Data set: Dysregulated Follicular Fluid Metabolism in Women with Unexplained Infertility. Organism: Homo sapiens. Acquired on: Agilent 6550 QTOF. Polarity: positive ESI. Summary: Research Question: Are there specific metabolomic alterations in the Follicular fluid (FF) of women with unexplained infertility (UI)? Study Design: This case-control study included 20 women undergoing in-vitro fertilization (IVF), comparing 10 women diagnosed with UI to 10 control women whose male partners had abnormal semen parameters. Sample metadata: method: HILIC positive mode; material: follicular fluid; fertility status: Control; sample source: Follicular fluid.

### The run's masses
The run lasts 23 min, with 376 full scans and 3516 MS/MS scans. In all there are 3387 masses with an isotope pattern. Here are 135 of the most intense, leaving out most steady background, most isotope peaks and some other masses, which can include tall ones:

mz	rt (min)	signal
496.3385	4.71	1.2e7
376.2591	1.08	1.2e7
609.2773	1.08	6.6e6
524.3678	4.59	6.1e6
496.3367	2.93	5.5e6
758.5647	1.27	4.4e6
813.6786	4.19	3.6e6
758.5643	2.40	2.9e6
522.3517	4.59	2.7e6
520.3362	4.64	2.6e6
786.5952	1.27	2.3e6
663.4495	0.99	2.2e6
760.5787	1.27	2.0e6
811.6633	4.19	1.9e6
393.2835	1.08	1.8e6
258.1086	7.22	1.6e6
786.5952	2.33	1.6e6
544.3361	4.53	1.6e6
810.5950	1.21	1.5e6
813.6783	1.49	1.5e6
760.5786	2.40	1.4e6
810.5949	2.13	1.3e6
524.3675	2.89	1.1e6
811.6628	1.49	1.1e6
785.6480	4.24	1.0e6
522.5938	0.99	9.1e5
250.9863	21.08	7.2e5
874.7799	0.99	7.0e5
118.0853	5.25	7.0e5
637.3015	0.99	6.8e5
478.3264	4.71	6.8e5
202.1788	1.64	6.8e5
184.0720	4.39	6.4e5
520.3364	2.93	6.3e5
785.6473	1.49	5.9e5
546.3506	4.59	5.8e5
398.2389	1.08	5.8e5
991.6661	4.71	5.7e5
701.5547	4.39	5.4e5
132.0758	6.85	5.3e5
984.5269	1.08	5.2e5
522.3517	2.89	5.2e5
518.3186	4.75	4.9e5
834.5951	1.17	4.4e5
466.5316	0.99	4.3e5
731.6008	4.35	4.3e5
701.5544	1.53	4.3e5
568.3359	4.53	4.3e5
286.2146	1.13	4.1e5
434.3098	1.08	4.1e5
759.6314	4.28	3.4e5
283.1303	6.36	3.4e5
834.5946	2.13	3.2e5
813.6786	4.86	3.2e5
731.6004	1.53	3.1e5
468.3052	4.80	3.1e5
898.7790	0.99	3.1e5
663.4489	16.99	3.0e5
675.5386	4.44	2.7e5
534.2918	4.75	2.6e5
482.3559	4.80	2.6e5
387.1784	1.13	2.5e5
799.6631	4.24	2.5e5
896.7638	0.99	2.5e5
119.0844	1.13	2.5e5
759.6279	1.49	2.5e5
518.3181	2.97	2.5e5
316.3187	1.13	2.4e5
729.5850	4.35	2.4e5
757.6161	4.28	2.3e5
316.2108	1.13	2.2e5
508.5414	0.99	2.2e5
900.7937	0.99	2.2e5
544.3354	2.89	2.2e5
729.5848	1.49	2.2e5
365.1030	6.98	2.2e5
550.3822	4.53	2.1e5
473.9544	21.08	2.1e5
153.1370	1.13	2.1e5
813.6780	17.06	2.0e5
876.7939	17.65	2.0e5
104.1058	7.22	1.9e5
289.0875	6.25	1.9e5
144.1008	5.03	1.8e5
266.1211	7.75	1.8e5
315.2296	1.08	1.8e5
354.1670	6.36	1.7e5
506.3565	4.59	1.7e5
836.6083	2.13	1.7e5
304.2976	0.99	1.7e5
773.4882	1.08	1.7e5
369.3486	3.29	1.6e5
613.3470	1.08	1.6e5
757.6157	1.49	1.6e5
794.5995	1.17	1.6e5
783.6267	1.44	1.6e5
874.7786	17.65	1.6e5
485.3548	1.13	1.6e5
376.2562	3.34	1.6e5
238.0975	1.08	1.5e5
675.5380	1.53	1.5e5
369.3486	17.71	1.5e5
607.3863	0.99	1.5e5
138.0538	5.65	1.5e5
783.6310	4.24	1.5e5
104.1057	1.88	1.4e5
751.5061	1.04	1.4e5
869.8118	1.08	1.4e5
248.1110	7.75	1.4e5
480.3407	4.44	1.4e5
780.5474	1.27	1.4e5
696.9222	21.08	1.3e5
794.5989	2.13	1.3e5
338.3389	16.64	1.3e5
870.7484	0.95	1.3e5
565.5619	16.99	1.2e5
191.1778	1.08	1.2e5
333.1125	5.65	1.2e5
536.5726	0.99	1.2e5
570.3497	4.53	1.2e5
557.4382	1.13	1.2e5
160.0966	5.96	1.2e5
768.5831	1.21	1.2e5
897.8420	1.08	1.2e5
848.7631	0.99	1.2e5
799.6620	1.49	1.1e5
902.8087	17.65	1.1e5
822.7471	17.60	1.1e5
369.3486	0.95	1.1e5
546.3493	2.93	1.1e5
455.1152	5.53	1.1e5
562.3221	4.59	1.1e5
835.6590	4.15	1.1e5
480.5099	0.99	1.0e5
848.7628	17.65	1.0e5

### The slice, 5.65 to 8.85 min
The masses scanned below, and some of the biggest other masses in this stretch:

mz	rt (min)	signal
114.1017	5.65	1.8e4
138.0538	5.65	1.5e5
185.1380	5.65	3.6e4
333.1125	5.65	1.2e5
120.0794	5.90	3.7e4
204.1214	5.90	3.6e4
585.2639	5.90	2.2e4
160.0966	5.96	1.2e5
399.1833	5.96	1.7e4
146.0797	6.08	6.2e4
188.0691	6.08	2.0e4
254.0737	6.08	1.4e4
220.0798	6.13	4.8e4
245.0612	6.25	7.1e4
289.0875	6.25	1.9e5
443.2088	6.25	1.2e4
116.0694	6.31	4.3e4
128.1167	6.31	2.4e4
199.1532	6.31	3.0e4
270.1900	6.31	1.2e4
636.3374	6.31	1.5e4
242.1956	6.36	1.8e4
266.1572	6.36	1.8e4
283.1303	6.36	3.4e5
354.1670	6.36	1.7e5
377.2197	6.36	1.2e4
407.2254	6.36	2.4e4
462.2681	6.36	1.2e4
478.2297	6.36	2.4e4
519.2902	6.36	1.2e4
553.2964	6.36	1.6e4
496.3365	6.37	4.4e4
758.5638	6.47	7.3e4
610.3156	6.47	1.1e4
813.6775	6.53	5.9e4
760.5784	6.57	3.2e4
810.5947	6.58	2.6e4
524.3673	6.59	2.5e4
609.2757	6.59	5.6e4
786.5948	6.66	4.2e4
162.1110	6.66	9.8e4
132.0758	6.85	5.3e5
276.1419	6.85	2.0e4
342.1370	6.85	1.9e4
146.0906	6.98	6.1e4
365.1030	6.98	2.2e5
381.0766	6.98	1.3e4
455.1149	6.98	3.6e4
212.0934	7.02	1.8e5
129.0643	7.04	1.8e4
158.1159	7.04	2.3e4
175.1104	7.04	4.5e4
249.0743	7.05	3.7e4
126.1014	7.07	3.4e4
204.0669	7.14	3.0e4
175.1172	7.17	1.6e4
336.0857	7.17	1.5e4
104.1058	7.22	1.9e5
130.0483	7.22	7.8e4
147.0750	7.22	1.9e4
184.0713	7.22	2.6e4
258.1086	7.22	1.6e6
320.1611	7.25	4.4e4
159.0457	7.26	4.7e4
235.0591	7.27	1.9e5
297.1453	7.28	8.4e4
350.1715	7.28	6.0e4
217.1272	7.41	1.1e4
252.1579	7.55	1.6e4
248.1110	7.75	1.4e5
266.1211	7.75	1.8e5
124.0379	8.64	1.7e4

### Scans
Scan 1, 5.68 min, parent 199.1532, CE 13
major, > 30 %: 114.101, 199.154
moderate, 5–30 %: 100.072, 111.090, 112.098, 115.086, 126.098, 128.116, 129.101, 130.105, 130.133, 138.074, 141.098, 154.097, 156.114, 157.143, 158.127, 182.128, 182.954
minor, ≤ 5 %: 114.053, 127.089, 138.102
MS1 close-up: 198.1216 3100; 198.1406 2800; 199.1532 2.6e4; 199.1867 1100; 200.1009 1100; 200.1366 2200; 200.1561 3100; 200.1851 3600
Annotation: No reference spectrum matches. Formula candidates: C9H19N4O+ 0.53. The first would be C9H18N4O as [M+H]+. Under C9H19N4O+: assigned ions: 158.127 C7H16N3O+, 157.143 C7H17N4+, 138.102 C7H12N3+, 130.133 C6H16N3+, 129.101 C6H13N2O+, 115.086 C5H11N2O+, 114.101 C5H12N3+, 111.090 C6H11N2+. Neutral losses: C2H2O to 157.143.

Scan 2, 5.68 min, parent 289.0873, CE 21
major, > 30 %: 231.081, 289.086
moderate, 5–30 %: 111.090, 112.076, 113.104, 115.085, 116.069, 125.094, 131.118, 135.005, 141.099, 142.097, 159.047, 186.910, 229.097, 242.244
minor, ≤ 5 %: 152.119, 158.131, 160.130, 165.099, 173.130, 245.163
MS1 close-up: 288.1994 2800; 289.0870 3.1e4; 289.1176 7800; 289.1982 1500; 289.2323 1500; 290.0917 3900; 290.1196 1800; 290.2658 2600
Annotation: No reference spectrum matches. No confident formula. By mass alone: 115.085 C5H11N2O+.

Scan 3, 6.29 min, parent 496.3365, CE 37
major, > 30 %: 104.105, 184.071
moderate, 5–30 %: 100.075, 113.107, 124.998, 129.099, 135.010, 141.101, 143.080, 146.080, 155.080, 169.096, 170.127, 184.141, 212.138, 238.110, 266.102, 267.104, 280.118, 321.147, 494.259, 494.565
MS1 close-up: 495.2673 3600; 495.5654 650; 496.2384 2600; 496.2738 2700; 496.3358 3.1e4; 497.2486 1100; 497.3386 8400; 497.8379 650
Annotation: Lipid: LPC 16:0 (C24H50NO7P, [M+H]+). Branching and the place of the chain on the backbone are not determined.
Peaks: 184.071 = C5H15NO4P+; 169.096 = C6H18O3P+; 146.080 = C6H12NO3+; 124.998 = C2H6O4P+; 104.105 = C5H14NO+; 100.075 = C5H10NO+

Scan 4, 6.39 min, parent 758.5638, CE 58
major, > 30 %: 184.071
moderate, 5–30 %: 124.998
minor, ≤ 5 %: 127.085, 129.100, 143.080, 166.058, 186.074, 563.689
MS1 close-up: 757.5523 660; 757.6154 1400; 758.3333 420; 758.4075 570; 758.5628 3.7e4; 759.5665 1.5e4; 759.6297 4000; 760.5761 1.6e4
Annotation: PC 34:2, C42H80NO8P, [M+H]+; phosphatidylcholine by its class-specific fragments.
Peaks: 184.071 = C5H15NO4P+; 124.998 = C2H6O4P+

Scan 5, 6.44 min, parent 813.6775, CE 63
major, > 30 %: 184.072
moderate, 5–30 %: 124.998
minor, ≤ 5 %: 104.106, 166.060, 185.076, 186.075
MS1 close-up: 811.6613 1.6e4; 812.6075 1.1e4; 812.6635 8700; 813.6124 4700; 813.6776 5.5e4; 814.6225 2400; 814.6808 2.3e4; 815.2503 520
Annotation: [M+H]+ of SM 42:2;O2, C47H93N2O6P (rule-based lipid annotation).
Peaks: 184.072 = C5H15NO4P+; 124.998 = C2H6O4P+

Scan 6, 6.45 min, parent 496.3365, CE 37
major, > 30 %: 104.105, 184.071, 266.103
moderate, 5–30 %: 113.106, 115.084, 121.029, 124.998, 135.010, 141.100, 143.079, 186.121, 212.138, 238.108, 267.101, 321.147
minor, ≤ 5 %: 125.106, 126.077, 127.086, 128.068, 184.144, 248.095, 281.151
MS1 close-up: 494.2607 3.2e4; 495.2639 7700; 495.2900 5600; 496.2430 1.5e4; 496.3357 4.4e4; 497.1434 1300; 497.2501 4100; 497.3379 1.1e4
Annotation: Level 3: LPC 16:0 | C24H50NO7P | [M+H]+. The spectrum gives chain length, not branching or attachment site.
Peaks: 266.103 = C14H19O3P+•; 184.071 = C5H15NO4P+; 124.998 = C2H6O4P+; 104.105 = C5H14NO+

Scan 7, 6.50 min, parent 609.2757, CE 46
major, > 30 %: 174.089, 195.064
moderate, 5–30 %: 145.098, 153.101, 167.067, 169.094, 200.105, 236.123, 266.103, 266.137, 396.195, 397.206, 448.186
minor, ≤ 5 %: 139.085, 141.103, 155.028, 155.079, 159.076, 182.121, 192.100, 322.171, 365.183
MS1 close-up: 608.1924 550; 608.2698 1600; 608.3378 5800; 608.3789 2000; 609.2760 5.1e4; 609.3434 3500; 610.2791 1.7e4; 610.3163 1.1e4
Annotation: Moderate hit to Reserpine, O(C)c1c(OC)cc(C(=O)OC2CC3CN4CCc5c([nH]c6cc(OC)ccc56)C4CC3C(C(=O)OC)C2OC)cc1OC; C33H40N2O9 as [M+H]+. The formula is firmer than the structure.
Peaks: 365.183 = C22H25N2O3+; 200.105 = C13H14NO+; 195.064 = C10H11O4+; 192.100 = C11H14NO2+; 174.089 = C11H12NO+

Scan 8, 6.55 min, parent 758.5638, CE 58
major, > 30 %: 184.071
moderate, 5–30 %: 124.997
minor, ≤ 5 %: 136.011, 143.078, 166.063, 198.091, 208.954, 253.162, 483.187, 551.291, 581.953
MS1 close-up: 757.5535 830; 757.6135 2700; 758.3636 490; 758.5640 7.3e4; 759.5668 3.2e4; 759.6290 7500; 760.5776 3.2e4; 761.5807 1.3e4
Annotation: Lipid: PC 34:2 (C42H80NO8P, [M+H]+). Sum composition; the individual chains are not resolved.
Peaks: 184.071 = C5H15NO4P+

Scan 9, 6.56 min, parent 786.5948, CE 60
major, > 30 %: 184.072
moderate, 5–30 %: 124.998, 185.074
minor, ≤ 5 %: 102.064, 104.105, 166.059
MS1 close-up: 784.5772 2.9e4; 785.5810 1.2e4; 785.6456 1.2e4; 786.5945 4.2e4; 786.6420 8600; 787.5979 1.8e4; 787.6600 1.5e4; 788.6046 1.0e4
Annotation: phosphatidylcholine; PC 36:2; C44H84NO8P; [M+H]+.
Peaks: 184.072 = C5H15NO4P+; 124.998 = C2H6O4P+; 104.105 = C5H14NO+

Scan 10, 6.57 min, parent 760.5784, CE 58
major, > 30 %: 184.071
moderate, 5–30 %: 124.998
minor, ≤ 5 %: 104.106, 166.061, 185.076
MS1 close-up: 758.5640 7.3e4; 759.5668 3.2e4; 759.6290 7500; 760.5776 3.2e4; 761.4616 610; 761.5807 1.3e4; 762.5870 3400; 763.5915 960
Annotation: [M+H]+ of PC 34:1, C42H82NO8P (rule-based lipid annotation). Sum composition; the individual chains are not resolved.
Peaks: 184.071 = C5H15NO4P+; 124.998 = C2H6O4P+

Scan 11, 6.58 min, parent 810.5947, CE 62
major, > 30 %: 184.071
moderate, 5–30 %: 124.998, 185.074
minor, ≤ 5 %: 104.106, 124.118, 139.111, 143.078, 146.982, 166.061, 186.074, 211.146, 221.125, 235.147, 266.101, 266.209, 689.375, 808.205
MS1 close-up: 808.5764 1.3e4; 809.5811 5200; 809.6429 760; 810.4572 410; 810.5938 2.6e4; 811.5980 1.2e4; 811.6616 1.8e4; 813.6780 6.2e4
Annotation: Level 3: PC 38:4 | C46H84NO8P | [M+H]+. Only the total of carbons and double bonds is known.
Peaks: 184.071 = C5H15NO4P+; 124.998 = C2H6O4P+

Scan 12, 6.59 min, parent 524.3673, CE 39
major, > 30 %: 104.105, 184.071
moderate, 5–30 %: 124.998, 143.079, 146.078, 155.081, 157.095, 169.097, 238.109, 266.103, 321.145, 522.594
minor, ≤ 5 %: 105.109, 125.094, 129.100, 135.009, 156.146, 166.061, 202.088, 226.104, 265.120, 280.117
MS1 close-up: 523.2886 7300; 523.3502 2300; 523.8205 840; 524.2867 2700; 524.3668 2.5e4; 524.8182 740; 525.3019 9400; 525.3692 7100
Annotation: LPC 18:0, C26H54NO7P, [M+H]+; lysophosphatidylcholine by its class-specific fragments. The spectrum gives chain length, not branching or attachment site.
Peaks: 266.103 = C14H19O3P+•; 184.071 = C5H15NO4P+; 169.097 = C6H18O3P+; 124.998 = C2H6O4P+; 104.105 = C5H14NO+

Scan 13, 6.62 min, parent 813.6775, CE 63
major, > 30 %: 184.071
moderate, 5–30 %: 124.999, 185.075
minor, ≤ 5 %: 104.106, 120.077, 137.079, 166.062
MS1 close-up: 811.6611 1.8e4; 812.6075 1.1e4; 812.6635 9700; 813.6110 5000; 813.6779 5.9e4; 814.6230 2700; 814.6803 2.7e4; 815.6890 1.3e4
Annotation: sphingomyelin; SM 42:2;O2; C47H93N2O6P; [M+H]+. Sum composition; the individual chains are not resolved.
Peaks: 184.071 = C5H15NO4P+; 124.999 = C2H6O4P+

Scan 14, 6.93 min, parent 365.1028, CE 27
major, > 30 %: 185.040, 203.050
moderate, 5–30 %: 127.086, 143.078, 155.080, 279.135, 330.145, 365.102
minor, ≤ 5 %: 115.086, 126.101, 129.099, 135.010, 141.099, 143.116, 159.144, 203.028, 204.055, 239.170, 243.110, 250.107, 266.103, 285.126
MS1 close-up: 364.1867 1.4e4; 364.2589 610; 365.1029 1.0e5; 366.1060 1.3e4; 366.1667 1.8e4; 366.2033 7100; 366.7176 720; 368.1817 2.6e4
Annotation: Ion formula C12H22NaO11+; adduct and structure open.
Peaks: 365.102 = precursor; 203.050 = C6H12NaO6+; 185.040 = C6H10NaO5+

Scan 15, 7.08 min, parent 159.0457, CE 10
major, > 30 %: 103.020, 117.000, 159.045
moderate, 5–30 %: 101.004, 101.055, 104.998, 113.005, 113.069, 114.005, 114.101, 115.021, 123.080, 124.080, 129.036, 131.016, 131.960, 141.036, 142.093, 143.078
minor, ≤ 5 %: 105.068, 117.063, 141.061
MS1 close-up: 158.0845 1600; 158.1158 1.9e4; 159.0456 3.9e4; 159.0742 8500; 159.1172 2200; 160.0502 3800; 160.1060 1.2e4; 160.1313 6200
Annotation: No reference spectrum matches. No confident formula. Neutral losses: H2O to 141.036, C2H4 to 131.016, C3H6 to 117.000, C2H6O to 113.005.

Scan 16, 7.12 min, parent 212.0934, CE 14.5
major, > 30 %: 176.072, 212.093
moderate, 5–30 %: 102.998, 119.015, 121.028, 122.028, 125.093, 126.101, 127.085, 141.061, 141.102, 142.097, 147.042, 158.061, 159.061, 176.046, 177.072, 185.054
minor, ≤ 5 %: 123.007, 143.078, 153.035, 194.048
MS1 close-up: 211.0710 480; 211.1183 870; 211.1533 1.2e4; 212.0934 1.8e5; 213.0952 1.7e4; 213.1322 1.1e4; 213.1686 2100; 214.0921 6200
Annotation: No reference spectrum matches. Formula candidates: C7H18NO4S+ 0.15. Neutral losses: 2 H2O to 176.072. By mass alone: 126.101 C6H12N3+.

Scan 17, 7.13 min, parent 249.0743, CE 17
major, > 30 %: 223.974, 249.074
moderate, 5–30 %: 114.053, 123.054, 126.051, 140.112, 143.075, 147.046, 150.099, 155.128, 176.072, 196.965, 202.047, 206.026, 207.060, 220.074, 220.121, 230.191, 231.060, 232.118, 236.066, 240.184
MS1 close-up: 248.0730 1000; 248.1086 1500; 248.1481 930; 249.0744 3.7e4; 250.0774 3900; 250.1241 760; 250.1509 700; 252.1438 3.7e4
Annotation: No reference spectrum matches. No confident formula. By mass alone: 123.054 C6H7N2O+.

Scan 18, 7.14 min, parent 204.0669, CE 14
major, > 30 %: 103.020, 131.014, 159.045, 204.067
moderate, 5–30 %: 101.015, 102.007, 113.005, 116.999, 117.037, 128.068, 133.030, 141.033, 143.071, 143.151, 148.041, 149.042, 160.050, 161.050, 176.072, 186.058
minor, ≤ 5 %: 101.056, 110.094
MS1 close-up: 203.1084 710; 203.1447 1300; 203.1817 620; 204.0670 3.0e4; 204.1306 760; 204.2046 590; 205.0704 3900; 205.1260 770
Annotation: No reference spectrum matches. No confident formula. Neutral losses: CH3NO to 159.045, C3H9NO2 to 113.005.

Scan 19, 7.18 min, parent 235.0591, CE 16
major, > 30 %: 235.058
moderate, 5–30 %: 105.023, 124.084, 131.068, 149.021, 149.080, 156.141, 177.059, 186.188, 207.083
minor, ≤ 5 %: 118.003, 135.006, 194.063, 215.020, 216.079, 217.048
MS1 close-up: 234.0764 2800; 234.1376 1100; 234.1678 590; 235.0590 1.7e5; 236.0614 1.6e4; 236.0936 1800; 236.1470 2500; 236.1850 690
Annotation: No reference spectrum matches. No confident formula. Neutral losses: H2O to 217.048.

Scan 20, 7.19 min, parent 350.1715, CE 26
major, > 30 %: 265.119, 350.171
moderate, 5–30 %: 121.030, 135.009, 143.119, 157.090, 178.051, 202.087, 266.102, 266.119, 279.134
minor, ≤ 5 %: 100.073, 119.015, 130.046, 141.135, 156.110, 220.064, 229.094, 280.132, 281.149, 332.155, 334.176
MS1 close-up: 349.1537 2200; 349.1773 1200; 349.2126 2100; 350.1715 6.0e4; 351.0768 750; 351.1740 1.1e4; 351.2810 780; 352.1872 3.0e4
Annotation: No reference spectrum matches. Formula candidates: C14H28N3O5S+ 0.24.

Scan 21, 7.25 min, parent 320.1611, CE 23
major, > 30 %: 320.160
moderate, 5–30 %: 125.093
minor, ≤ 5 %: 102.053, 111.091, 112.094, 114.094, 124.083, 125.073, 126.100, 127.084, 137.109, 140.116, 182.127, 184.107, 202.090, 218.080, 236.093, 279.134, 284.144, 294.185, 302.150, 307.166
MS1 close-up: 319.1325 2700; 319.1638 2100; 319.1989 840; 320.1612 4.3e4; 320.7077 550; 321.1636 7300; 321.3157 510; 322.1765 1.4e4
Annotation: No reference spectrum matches. Formula candidates: C13H26N3O4S+ 0.50. Neutral losses: H2O to 302.150. By mass alone: 111.091 C6H11N2+.

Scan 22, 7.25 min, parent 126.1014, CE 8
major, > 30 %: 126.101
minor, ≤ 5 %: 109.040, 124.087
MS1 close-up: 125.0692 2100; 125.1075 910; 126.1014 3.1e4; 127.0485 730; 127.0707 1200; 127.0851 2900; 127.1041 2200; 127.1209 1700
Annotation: Best ion formula, uncertain: C6H12N3+. May be an in-source fragment.

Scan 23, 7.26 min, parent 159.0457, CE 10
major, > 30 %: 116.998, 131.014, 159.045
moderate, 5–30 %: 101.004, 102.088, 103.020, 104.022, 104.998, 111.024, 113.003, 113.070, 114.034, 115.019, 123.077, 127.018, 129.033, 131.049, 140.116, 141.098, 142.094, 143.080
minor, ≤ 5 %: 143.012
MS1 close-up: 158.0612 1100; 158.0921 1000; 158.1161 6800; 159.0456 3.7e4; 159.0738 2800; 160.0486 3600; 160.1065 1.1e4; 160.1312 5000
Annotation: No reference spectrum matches. No confident formula. Neutral losses: C2H4 to 131.014, C3H6 to 116.998, C2H6O to 113.003. By mass alone: 113.070 C5H9N2O+.

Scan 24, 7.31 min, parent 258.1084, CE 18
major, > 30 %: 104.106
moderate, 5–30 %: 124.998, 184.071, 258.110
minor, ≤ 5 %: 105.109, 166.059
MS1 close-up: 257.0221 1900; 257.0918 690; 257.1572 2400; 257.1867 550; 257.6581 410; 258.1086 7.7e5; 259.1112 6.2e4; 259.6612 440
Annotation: Ion formula C8H21NO6P+; adduct and structure open. Class: Glycerophospholipids. A better scan would help confirm this.
Peaks: 258.110 = precursor; 184.071 = C5H15NO4P+; 124.998 = C2H6O4P+; 104.106 = C5H14NO+

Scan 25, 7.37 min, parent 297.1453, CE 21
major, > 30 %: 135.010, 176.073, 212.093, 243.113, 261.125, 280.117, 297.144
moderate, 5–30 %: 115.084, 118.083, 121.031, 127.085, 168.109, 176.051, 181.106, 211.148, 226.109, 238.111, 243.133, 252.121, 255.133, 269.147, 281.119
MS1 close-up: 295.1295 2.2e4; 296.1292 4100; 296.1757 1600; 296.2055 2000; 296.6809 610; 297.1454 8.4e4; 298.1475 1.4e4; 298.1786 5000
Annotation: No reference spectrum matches. Formula candidates: C11H25N2O5S+ 0.74. The first would be C11H24N2O5S as [M+H]+. Under C11H25N2O5S+: assigned ions: 261.125 C11H21N2O3S+, 243.113 C11H19N2O2S+, 226.109 C8H20NO4S+, 212.093 C7H18NO4S+, 181.106 C7H17O5+, 176.073 C7H14NO2S+, 135.010 C4H7O3S+, 127.085 C6H11N2O+, 121.031 C4H9O2S+. Neutral losses: 2 H2O to 261.125, 3 H2O to 243.113.

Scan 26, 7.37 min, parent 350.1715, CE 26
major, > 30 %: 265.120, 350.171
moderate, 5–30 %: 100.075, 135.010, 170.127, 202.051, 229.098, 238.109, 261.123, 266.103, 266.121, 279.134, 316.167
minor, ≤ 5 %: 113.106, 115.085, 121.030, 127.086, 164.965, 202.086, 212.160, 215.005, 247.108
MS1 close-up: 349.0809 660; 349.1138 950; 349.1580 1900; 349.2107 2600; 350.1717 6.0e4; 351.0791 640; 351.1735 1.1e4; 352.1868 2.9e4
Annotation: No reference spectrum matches. Formula candidates: C14H28N3O5S+ 0.83. The first would be C14H27N3O5S as [M+H]+. Under C14H28N3O5S+: fragments: 279.134 C11H23N2O4S+, 266.103 C10H20NO5S+, 265.120 C10H21N2O4S+, 247.108 C10H19N2O3S+, 229.098 C10H17N2O2S+, 202.051 C8H12NO3S+, 170.127 C8H16N3O+, 135.010 C4H7O3S+, 115.085 C5H11N2O+, 113.106 C6H13N2+, 100.075 C5H10NO+.

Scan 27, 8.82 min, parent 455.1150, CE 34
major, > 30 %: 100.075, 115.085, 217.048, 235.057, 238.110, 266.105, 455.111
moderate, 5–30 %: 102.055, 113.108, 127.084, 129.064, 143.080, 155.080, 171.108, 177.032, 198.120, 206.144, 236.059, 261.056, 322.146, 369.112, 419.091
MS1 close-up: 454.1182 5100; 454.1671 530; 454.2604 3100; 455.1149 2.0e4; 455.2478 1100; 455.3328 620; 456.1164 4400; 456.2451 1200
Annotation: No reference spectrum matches. Formula candidates: C13H23N6O10S+ 0.13. By mass alone: 155.080 C7H11N2O2+, 143.080 C6H11N2O2+, 115.085 C5H11N2O+, 100.075 C5H10NO+.

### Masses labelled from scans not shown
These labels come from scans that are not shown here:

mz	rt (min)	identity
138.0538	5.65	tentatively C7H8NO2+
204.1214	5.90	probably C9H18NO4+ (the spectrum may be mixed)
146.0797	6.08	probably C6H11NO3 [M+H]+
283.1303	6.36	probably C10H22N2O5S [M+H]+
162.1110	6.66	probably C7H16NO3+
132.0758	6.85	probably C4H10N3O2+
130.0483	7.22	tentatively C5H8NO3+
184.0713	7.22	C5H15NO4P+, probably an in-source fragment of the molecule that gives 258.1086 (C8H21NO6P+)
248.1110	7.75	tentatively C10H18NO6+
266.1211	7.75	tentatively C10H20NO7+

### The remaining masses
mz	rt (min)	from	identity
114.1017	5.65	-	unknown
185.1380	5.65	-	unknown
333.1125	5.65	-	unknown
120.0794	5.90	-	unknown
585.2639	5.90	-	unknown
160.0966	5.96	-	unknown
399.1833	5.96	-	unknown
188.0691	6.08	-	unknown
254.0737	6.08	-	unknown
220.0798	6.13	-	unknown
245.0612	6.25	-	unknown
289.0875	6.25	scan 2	unknown
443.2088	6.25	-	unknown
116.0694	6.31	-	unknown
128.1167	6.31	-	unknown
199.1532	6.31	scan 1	unknown
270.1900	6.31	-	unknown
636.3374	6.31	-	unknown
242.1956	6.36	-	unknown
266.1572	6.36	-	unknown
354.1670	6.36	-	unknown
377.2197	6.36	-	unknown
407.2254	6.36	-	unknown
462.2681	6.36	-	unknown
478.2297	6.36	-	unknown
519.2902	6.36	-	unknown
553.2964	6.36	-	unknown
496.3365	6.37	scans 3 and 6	LPC 16:0, C24H50NO7P [M+H]+
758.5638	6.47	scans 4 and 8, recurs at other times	PC 34:2, C42H80NO8P [M+H]+ (perhaps background, or a peak's tail)
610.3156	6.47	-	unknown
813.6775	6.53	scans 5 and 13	SM 42:2;O2, C47H93N2O6P [M+H]+
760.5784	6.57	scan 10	PC 34:1, C42H82NO8P [M+H]+
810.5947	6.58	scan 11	PC 38:4, C46H84NO8P [M+H]+
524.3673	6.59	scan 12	LPC 18:0, C26H54NO7P [M+H]+
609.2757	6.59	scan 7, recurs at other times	tentatively Reserpine or an isomer, C33H40N2O9 [M+H]+, often an added standard (perhaps background, or a peak's tail)
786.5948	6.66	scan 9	PC 36:2, C44H84NO8P [M+H]+
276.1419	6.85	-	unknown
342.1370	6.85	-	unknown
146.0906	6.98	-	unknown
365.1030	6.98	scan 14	C12H22NaO11+
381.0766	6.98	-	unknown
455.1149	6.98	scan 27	unknown
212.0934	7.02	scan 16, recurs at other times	unknown (perhaps background, or a peak's tail)
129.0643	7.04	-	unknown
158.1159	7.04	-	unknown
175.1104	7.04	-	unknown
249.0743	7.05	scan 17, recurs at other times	unknown (perhaps background, or a peak's tail)
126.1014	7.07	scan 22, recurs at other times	tentatively C6H12N3+ (perhaps background, or a peak's tail)
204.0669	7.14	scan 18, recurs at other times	unknown (perhaps background, or a peak's tail)
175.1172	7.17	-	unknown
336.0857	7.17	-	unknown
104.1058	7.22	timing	probably an in-source fragment of the molecule that gives 258.1086 (C8H21NO6P+)
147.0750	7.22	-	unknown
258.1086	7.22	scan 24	probably C8H21NO6P+
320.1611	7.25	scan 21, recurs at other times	unknown (perhaps background, or a peak's tail)
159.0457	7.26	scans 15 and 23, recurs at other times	unknown (perhaps background, or a peak's tail)
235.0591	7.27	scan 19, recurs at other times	unknown (perhaps background, or a peak's tail)
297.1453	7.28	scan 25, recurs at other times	unknown (perhaps background, or a peak's tail)
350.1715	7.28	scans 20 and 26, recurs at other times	unknown (perhaps background, or a peak's tail)
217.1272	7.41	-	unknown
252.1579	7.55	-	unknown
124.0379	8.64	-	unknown